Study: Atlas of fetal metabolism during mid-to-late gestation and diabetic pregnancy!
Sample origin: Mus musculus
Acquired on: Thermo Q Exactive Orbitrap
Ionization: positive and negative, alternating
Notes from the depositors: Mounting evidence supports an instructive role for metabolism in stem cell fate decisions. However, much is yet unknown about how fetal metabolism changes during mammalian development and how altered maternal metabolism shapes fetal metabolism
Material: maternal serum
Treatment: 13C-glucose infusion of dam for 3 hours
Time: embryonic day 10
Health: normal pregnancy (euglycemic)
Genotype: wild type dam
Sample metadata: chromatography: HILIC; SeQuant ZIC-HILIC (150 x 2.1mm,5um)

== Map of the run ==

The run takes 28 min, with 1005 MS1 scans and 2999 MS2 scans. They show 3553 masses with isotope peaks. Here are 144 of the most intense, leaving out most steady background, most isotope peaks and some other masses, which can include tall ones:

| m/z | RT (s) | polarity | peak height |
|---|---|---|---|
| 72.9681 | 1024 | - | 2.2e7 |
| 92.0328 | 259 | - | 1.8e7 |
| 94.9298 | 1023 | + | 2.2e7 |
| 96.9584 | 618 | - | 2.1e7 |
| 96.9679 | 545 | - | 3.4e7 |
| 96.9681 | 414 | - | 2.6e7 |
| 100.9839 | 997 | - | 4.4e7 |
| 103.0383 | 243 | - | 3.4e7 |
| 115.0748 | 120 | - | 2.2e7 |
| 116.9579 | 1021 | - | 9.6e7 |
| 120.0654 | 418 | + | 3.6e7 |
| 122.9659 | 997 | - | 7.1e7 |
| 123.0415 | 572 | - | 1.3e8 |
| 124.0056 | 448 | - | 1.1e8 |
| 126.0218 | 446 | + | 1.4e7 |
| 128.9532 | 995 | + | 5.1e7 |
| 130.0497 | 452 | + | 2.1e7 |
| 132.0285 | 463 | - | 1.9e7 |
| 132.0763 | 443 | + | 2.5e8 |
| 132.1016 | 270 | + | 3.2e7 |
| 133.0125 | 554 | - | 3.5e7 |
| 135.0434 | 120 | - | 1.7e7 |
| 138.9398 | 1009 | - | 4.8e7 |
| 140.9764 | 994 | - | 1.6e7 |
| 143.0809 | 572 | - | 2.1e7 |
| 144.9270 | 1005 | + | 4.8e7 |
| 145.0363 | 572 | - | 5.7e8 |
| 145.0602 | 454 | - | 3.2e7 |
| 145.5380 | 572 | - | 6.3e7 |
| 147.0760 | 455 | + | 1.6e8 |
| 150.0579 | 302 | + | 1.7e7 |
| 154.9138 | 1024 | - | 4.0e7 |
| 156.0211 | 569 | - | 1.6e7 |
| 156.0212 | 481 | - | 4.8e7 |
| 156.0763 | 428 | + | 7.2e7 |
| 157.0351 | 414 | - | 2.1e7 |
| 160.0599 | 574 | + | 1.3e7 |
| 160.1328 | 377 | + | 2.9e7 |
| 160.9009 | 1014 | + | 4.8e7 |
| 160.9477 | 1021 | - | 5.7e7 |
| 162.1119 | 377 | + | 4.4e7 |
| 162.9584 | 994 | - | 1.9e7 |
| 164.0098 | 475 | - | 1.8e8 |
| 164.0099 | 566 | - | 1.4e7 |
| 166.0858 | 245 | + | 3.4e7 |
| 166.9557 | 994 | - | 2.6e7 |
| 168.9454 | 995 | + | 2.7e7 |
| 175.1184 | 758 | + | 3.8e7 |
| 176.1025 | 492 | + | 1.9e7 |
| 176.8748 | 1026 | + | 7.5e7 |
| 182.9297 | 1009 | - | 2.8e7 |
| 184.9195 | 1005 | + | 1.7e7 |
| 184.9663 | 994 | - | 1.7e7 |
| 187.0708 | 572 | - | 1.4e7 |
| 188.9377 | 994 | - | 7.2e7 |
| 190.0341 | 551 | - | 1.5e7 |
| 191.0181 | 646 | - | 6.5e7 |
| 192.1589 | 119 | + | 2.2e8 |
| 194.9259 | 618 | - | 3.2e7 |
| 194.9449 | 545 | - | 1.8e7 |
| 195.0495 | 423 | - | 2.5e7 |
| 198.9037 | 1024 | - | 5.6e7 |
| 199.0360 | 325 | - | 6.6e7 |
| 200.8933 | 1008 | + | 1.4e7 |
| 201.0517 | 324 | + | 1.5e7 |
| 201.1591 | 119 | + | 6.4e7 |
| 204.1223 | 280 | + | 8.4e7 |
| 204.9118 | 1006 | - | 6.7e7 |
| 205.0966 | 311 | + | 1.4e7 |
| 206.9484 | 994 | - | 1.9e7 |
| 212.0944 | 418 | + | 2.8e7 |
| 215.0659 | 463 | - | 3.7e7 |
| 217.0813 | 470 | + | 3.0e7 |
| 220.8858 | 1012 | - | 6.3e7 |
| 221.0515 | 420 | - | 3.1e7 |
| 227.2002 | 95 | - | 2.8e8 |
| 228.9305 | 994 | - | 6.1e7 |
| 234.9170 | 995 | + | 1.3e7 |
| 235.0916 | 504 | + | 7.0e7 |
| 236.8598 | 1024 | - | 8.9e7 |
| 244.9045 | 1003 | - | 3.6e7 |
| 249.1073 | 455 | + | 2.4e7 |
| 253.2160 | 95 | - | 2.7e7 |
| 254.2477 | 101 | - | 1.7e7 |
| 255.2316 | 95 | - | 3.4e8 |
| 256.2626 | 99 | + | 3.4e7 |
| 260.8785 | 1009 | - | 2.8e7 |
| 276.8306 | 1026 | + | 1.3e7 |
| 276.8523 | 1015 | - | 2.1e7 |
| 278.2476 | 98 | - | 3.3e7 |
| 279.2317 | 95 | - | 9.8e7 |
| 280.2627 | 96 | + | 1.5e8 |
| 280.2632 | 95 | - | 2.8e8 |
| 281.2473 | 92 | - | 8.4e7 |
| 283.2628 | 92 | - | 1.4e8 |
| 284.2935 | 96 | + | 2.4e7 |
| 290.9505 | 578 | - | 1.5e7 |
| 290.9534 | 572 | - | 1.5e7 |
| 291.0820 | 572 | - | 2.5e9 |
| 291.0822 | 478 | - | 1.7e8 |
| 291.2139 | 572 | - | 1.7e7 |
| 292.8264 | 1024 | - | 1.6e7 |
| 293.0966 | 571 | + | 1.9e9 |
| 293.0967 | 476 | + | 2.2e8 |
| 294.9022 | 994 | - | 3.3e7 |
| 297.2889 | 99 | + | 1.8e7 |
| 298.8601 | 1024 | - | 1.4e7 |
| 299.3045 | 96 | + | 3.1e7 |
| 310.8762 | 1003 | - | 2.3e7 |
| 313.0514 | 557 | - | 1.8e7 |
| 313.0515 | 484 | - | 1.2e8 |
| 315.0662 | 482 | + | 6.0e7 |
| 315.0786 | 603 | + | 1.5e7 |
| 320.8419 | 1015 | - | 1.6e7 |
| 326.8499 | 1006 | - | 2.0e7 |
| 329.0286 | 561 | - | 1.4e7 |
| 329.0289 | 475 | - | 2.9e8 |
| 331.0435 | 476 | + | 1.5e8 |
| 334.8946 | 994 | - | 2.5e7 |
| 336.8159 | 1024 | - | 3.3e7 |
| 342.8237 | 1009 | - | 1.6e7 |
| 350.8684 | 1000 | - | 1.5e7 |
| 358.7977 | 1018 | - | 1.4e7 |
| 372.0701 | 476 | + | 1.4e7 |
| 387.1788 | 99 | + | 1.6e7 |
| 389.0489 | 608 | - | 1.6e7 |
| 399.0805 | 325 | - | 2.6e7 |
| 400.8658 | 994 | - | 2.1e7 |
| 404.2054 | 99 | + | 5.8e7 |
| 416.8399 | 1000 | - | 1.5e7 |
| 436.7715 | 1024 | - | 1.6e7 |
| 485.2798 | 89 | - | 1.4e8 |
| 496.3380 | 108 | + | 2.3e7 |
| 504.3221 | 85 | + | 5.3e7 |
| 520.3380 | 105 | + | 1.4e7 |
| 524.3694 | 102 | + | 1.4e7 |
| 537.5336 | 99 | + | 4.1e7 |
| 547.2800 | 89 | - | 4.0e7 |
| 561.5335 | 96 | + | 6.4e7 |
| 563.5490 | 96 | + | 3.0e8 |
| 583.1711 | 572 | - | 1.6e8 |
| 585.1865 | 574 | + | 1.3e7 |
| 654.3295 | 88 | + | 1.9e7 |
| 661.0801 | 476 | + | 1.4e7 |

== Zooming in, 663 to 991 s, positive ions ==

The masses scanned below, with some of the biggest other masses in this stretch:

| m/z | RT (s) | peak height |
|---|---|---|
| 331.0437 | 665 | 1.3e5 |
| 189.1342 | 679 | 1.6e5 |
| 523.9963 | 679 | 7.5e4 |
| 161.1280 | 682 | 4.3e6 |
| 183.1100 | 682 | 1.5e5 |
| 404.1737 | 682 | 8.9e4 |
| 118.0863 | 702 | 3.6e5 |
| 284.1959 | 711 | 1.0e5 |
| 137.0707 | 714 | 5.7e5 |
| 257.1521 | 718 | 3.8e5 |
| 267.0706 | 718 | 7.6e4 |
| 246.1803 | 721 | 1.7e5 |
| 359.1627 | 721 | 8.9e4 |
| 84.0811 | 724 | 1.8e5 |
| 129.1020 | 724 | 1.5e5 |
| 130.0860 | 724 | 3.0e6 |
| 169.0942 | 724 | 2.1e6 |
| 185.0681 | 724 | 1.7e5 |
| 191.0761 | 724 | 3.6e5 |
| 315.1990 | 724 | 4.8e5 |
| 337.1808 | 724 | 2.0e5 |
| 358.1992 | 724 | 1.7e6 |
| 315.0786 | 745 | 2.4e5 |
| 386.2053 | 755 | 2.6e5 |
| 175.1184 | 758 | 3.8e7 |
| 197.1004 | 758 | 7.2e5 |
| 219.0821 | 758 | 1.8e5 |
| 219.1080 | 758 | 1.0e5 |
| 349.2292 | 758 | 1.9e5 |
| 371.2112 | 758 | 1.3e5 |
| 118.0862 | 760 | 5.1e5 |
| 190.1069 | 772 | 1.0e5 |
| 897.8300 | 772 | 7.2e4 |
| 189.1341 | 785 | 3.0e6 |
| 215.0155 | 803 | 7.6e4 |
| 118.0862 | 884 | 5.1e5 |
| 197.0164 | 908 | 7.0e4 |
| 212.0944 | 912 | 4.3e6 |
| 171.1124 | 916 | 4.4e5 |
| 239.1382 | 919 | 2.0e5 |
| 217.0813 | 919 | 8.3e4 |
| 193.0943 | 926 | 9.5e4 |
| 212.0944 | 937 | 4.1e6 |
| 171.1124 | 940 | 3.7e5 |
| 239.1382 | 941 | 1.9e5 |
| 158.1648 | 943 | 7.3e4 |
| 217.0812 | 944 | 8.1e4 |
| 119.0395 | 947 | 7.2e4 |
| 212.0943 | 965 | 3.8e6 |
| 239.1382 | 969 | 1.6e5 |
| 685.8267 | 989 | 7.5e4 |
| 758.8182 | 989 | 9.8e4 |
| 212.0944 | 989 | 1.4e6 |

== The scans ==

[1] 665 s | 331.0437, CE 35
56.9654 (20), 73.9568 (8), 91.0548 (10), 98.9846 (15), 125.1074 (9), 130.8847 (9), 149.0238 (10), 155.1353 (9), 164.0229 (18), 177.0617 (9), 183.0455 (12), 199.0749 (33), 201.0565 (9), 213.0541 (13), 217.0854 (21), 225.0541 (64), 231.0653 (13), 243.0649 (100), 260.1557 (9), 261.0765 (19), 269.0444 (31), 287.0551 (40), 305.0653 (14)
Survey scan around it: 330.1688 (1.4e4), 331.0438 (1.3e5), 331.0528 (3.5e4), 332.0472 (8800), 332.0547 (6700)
Neutral losses: CO2 to 287.0551. Small ions: 125.1074 C7H13N2+, 91.0548 C7H7+. Formula: undetermined. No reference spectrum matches.

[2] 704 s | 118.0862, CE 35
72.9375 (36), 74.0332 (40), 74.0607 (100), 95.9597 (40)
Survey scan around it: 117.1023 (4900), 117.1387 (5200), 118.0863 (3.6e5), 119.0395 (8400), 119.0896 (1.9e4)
Composition C5H12NO2+; not identified further. Some main peaks are unassigned, so the spectrum may be mixed.

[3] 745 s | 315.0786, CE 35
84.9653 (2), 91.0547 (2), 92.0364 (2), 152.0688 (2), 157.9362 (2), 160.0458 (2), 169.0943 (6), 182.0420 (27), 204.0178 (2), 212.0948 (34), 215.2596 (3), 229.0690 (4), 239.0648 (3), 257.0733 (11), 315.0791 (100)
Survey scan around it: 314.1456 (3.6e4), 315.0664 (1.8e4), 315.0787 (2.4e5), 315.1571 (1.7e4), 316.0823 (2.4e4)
Composition C10H16N2NaO8+; not identified further. Likely class: Carboxylic acids and derivatives.
Peak assignments: 91.0547 = C7H7+; 152.0688 = C6H11NNaO2+ (C4H5NO6 lost); 169.0943 = C6H14N2NaO2+ (C4H2O6 lost); 182.0420 = C6H9NNaO4+ (C4H7NO4 lost); 257.0733 = C8H14N2NaO6+ (C2H2O2 lost); 315.0791 = C10H16N2NaO8+ (precursor)

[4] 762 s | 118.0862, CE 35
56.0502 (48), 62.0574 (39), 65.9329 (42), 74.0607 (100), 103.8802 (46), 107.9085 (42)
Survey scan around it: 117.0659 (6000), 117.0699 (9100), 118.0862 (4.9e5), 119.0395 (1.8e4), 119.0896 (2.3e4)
Tentative composition C5H12NO2+. Some main peaks are unassigned, so the spectrum may be mixed.

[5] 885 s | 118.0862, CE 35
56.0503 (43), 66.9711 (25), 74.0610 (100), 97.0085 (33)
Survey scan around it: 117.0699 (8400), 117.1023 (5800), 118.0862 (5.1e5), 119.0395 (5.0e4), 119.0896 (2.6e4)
Tentative composition C5H12NO2+.
Peak assignments: 56.0503 = C3H6N+ (C2H6O2 lost); 74.0610 = C3H8NO+ (C2H4O lost)

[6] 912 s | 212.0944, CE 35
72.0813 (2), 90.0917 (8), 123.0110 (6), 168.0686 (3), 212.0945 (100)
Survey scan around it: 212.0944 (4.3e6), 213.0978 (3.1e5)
Composition C7H18NO4S+; not identified further. Likely class: Organic sulfonic acids and derivatives.
Peak assignments: 72.0813 = C4H10N+ (C3H8O4S lost); 90.0917 = C4H12NO+ (C3H6O3S lost); 123.0110 = C3H7O3S+ (C4H11NO lost); 168.0686 = C5H14NO3S+ (C2H4O lost); 212.0945 = C7H18NO4S+ (precursor)

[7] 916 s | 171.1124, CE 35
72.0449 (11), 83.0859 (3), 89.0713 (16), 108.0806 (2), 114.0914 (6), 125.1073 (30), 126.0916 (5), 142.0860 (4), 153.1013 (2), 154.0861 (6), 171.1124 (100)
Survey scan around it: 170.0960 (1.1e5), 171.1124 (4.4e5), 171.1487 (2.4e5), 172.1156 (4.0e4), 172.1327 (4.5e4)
Composition C8H15N2O2+; not identified further.
Chance of each structure for C8H14N2O2 [M+H]+: 10% 1,5-diazecane-2,6-dione, O=C1CCCCNC(=O)CCN1; 90% not listed
Peak assignments: 72.0449 = C3H6NO+ (C5H9NO lost); 83.0859 = C6H11+ (C2H4N2O2 lost); 89.0713 = C3H9N2O+ (C5H6O lost); 108.0806 = C7H10N+ (CH5NO2 lost); 114.0914 = C6H12NO+ (C2H3NO lost); 125.1073 = C7H13N2+ (CH2O2 lost); 126.0916 = C7H12NO+ (CH3NO lost); 142.0860 = C7H12NO2+ (CH3N lost); 153.1013 = C8H13N2O+ (H2O lost); 154.0861 = C8H12NO2+ (NH3 lost); 171.1124 = C8H15N2O2+ (precursor)

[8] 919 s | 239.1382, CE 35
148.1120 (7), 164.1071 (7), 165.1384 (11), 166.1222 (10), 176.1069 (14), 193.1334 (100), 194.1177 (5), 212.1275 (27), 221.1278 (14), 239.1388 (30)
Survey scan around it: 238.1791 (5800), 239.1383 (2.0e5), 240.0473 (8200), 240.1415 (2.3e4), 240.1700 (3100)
Composition C12H19N2O3+; not identified further. Likely class: Carboxylic acids and derivatives.
Chance of each structure for C12H18N2O3 [M+H]+: 4% O=C(O)C1C2CNCC(C2)C2CCCC(=O)N21; 4% 2-amino-6-(2-formyl-5-methylpyrrol-1-yl)hexanoic acid, Cc1ccc(C=O)n1CCCCC(N)C(=O)O (in silico); 3% O=C(O)C1CC2(CN1)CC1(CCCC1)NC2=O; 89% not listed
Peak assignments: 148.1120 = C10H14N+ (C2H5NO3 lost); 164.1071 = C10H14NO+ (C2H5NO2 lost); 165.1384 = C10H17N2+ (C2H2O3 lost); 166.1222 = C10H16NO+ (C2H3NO2 lost); 176.1069 = C11H14NO+ (CH5NO2 lost); 193.1334 = C11H17N2O+ (CH2O2 lost); 194.1177 = C11H16NO2+ (CH3NO lost); 212.1275 = C11H18NO3+ (HCN lost); 221.1278 = C12H17N2O2+ (H2O lost); 239.1388 = C12H19N2O3+ (precursor)

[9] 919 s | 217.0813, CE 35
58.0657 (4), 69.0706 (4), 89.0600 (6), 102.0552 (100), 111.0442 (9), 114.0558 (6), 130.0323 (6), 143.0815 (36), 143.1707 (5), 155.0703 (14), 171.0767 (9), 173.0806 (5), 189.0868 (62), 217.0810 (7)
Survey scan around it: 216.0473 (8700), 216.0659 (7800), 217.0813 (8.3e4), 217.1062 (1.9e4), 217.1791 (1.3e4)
Ion C8H13N2O5+, likely [M+H]+ of C8H12N2O5; structure open. Likely class: Carboxylic acids and derivatives.
Chance of each structure: 19% 2-[4-(carboxymethyl)-3-oxopiperazin-1-yl]acetic acid, O=C(O)CN1CCN(CC(=O)O)C(=O)C1 as [M+H]+; 13% Ethylenediaminetriacetic acid, O=C(O)CNCCN(CC(=O)O)CC(=O)O as [M+H-H2O]+; 3% CC(C(=O)O)N1CC(C(=O)O)NCC1=O as [M+H]+ (in silico); 65% not listed
Peak assignments: 58.0657 = C3H8N+ (C5H5NO5 lost); 69.0706 = C5H9+ (C3H4N2O5 lost); 89.0600 = C4H9O2+ (C4H4N2O3 lost); 102.0552 = C4H8NO2+ (C4H5NO3 lost); 111.0442 = C6H7O2+ (C2H6N2O3 lost); 114.0558 = C5H8NO2+ (C3H5NO3 lost); 143.0815 = C6H11N2O2+ (C2H2O3 lost); 171.0767 = C7H11N2O3+ (CH2O2 lost); 189.0868 = C7H13N2O4+ (CO lost); 217.0810 = C8H13N2O5+ (precursor)

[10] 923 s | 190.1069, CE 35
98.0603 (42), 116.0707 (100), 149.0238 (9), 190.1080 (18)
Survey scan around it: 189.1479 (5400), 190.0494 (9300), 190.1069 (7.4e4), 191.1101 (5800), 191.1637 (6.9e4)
Composition C8H16NO4+; not identified further. Likely class: Carboxylic acids and derivatives.
Peak assignments: 98.0603 = C5H8NO+ (C3H8O3 lost); 116.0707 = C5H10NO2+ (C3H6O2 lost); 190.1080 = C8H16NO4+ (precursor)

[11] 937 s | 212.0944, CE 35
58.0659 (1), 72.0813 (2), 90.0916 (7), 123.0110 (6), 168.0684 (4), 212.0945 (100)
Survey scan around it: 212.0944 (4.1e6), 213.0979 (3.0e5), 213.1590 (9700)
Composition C7H18NO4S+; not identified further. Likely class: Organic sulfonic acids and derivatives.
Peak assignments: 58.0659 = C3H8N+ (C4H10O4S lost); 72.0813 = C4H10N+ (C3H8O4S lost); 90.0916 = C4H12NO+ (C3H6O3S lost); 123.0110 = C3H7O3S+ (C4H11NO lost); 168.0684 = C5H14NO3S+ (C2H4O lost); 212.0945 = C7H18NO4S+ (precursor)

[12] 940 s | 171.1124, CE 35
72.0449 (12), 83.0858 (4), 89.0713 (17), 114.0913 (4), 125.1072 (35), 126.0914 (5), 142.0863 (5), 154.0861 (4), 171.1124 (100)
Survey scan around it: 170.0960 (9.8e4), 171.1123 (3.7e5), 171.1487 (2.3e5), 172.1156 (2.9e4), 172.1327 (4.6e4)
Composition C8H15N2O2+; not identified further.
Chance of each structure for C8H14N2O2 [M+H]+: 10% 1,5-diazecane-2,6-dione, O=C1CCCCNC(=O)CCN1; 90% not listed
Peak assignments: 72.0449 = C3H6NO+ (C5H9NO lost); 83.0858 = C6H11+ (C2H4N2O2 lost); 89.0713 = C3H9N2O+ (C5H6O lost); 114.0913 = C6H12NO+ (C2H3NO lost); 125.1072 = C7H13N2+ (CH2O2 lost); 126.0914 = C7H12NO+ (CH3NO lost); 142.0863 = C7H12NO2+ (CH3N lost); 154.0861 = C8H12NO2+ (NH3 lost); 171.1124 = C8H15N2O2+ (precursor)

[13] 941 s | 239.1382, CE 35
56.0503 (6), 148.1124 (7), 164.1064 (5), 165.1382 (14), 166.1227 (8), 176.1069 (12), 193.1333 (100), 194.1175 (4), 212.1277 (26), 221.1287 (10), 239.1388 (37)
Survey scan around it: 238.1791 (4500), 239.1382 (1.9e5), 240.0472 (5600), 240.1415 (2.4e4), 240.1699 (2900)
Composition C12H19N2O3+; not identified further. Likely class: Carboxylic acids and derivatives.
Chance of each structure for C12H18N2O3 [M+H]+: 4% O=C(O)C1C2CNCC(C2)C2CCCC(=O)N21; 4% 2-amino-6-(2-formyl-5-methylpyrrol-1-yl)hexanoic acid, Cc1ccc(C=O)n1CCCCC(N)C(=O)O (in silico); 3% O=C(O)C1CC2(CN1)CC1(CCCC1)NC2=O; 89% not listed
Peak assignments: 56.0503 = C3H6N+ (C9H13NO3 lost); 148.1124 = C10H14N+ (C2H5NO3 lost); 164.1064 = C10H14NO+ (C2H5NO2 lost); 165.1382 = C10H17N2+ (C2H2O3 lost); 166.1227 = C10H16NO+ (C2H3NO2 lost); 176.1069 = C11H14NO+ (CH5NO2 lost); 193.1333 = C11H17N2O+ (CH2O2 lost); 194.1175 = C11H16NO2+ (CH3NO lost); 212.1277 = C11H18NO3+ (HCN lost); 221.1287 = C12H17N2O2+ (H2O lost); 239.1388 = C12H19N2O3+ (precursor)

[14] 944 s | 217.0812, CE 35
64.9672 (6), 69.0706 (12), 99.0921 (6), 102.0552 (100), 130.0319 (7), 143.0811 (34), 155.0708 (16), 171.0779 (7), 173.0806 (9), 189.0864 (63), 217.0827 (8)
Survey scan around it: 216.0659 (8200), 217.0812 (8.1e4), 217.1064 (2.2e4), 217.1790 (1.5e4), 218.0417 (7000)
Ion C8H13N2O5+, likely [M+H]+ of C8H12N2O5; structure open. Likely class: Carboxylic acids and derivatives.
Chance of each structure: 19% 2-[4-(carboxymethyl)-3-oxopiperazin-1-yl]acetic acid, O=C(O)CN1CCN(CC(=O)O)C(=O)C1 as [M+H]+; 13% Ethylenediaminetriacetic acid, O=C(O)CNCCN(CC(=O)O)CC(=O)O as [M+H-H2O]+; 3% CC(C(=O)O)N1CC(C(=O)O)NCC1=O as [M+H]+ (in silico); 65% not listed
Peak assignments: 69.0706 = C5H9+ (C3H4N2O5 lost); 99.0921 = C5H11N2+ (C3H2O5 lost); 102.0552 = C4H8NO2+ (C4H5NO3 lost); 143.0811 = C6H11N2O2+ (C2H2O3 lost); 189.0864 = C7H13N2O4+ (CO lost); 217.0827 = C8H13N2O5+ (precursor)

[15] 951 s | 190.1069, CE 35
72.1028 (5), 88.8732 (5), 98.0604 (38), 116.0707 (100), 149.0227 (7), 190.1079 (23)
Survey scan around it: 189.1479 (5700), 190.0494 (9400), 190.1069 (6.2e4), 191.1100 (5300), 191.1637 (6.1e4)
Composition C8H16NO4+; not identified further. Likely class: Carboxylic acids and derivatives.
Peak assignments: 98.0604 = C5H8NO+ (C3H8O3 lost); 116.0707 = C5H10NO2+ (C3H6O2 lost); 190.1079 = C8H16NO4+ (precursor)

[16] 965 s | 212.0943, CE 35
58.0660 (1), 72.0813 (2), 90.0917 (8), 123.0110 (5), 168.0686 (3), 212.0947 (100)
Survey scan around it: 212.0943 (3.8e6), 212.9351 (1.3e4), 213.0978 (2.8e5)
Composition C7H18NO4S+; not identified further. Likely class: Organic sulfonic acids and derivatives.
Peak assignments: 58.0660 = C3H8N+ (C4H10O4S lost); 72.0813 = C4H10N+ (C3H8O4S lost); 90.0917 = C4H12NO+ (C3H6O3S lost); 123.0110 = C3H7O3S+ (C4H11NO lost); 168.0686 = C5H14NO3S+ (C2H4O lost); 212.0947 = C7H18NO4S+ (precursor)

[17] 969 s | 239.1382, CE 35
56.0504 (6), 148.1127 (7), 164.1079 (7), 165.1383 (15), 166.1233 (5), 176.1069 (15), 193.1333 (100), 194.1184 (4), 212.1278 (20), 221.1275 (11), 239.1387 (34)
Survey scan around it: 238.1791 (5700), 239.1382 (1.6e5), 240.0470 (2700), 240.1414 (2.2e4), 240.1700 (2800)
Composition C12H19N2O3+; not identified further. Likely class: Carboxylic acids and derivatives.
Chance of each structure for C12H18N2O3 [M+H]+: 4% O=C(O)C1C2CNCC(C2)C2CCCC(=O)N21; 4% 2-amino-6-(2-formyl-5-methylpyrrol-1-yl)hexanoic acid, Cc1ccc(C=O)n1CCCCC(N)C(=O)O (in silico); 3% O=C(O)C1CC2(CN1)CC1(CCCC1)NC2=O; 89% not listed
Peak assignments: 56.0504 = C3H6N+ (C9H13NO3 lost); 148.1127 = C10H14N+ (C2H5NO3 lost); 164.1079 = C10H14NO+ (C2H5NO2 lost); 165.1383 = C10H17N2+ (C2H2O3 lost); 166.1233 = C10H16NO+ (C2H3NO2 lost); 176.1069 = C11H14NO+ (CH5NO2 lost); 193.1333 = C11H17N2O+ (CH2O2 lost); 194.1184 = C11H16NO2+ (CH3NO lost); 212.1278 = C11H18NO3+ (HCN lost); 221.1275 = C12H17N2O2+ (H2O lost); 239.1387 = C12H19N2O3+ (precursor)

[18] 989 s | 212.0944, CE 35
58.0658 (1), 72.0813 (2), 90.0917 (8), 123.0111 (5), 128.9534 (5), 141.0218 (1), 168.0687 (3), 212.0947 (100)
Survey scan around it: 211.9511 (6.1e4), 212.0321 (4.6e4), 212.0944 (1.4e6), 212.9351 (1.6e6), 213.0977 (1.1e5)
Composition C7H18NO4S+; not identified further. Likely class: Organic sulfonic acids and derivatives.
Peak assignments: 58.0658 = C3H8N+ (C4H10O4S lost); 72.0813 = C4H10N+ (C3H8O4S lost); 90.0917 = C4H12NO+ (C3H6O3S lost); 123.0111 = C3H7O3S+ (C4H11NO lost); 141.0218 = C3H9O4S+ (C4H9N lost); 168.0687 = C5H14NO3S+ (C2H4O lost); 212.0947 = C7H18NO4S+ (precursor)

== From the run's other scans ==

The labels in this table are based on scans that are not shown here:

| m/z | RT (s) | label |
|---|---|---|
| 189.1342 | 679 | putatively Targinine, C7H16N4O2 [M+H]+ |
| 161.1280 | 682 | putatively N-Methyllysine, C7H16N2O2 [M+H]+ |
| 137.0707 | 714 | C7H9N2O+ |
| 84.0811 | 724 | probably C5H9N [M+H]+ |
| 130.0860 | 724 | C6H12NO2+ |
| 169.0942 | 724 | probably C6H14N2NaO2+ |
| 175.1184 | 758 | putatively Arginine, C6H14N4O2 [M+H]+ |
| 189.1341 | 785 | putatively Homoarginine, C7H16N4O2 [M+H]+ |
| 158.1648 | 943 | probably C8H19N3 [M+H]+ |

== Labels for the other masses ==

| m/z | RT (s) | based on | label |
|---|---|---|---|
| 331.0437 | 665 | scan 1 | unlabelled |
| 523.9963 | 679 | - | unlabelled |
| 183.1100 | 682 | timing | probably [M+Na]+ of the molecule that gives 161.1280 (putatively N-Methyllysine) |
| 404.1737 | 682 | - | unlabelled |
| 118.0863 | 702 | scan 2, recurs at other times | probably C5H12NO2+ (the spectrum may be mixed) (perhaps background, or a peak's tail) |
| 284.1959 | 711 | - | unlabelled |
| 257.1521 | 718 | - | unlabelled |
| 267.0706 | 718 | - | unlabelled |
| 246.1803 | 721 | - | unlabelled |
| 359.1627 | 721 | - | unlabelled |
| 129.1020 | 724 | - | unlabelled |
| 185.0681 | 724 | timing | probably [M+K]+ of the molecule that gives 169.0942 (C6H14N2O2) |
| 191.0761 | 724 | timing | probably [M+2Na-H]+ of the molecule that gives 169.0942 (C6H14N2O2) |
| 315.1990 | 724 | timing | probably [2M+Na]+ of the molecule that gives 169.0942 (C6H14N2O2) |
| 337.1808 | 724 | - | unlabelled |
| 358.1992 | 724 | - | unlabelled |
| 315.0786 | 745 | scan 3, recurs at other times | C10H16N2NaO8+ (perhaps background, or a peak's tail) |
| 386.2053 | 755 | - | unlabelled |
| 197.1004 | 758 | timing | probably [M+Na]+ of the molecule that gives 175.1184 (putatively Arginine) |
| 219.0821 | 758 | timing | probably [M+2Na-H]+ of the molecule that gives 175.1184 (putatively Arginine) |
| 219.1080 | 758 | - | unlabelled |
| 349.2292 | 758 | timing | probably [2M+H]+ of the molecule that gives 175.1184 (putatively Arginine) |
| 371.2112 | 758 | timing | probably [2M+Na]+ of the molecule that gives 175.1184 (putatively Arginine) |
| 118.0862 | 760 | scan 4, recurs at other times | tentatively C5H12NO2+ (the spectrum may be mixed) (perhaps background, or a peak's tail) |
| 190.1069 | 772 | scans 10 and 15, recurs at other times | C8H16NO4+ (perhaps background, or a peak's tail) |
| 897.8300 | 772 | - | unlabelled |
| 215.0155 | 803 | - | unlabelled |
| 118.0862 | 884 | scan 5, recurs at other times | tentatively C5H12NO2+ (perhaps background, or a peak's tail) |
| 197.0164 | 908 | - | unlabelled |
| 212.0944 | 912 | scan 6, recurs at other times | C7H18NO4S+ (perhaps background, or a peak's tail) |
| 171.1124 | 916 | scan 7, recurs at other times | C8H15N2O2+ (perhaps background, or a peak's tail) |
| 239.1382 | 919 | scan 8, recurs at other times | C12H19N2O3+ (perhaps background, or a peak's tail) |
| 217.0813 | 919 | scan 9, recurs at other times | probably C8H12N2O5 [M+H]+ (perhaps background, or a peak's tail) |
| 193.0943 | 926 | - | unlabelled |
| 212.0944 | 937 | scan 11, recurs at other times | C7H18NO4S+ (perhaps background, or a peak's tail) |
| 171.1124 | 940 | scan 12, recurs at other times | C8H15N2O2+ (perhaps background, or a peak's tail) |
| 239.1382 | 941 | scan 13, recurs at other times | C12H19N2O3+ (perhaps background, or a peak's tail) |
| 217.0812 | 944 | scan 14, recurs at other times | probably C8H12N2O5 [M+H]+ (perhaps background, or a peak's tail) |
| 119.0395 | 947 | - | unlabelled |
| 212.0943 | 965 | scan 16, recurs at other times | C7H18NO4S+ (perhaps background, or a peak's tail) |
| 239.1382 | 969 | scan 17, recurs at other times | C12H19N2O3+ (perhaps background, or a peak's tail) |
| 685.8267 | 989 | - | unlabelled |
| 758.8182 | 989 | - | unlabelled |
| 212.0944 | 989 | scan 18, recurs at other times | C7H18NO4S+ (perhaps background, or a peak's tail) |

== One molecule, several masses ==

- At 682 s, 2 masses probably come from one molecule, putatively N-Methyllysine (C7H16N2O2): 161.1280 [M+H]+ and 183.1100 [M+Na]+.
- At 724 s, 4 masses probably come from one molecule, C6H14N2O2: 169.0942 [M+Na]+, 185.0681 [M+K]+, 191.0761 [M+2Na-H]+ and 315.1990 [2M+Na]+.
- At 758 s, 5 masses probably come from one molecule, putatively Arginine (C6H14N4O2): 175.1184 [M+H]+, 197.1004 [M+Na]+, 219.0821 [M+2Na-H]+, 349.2292 [2M+H]+ and 371.2112 [2M+Na]+.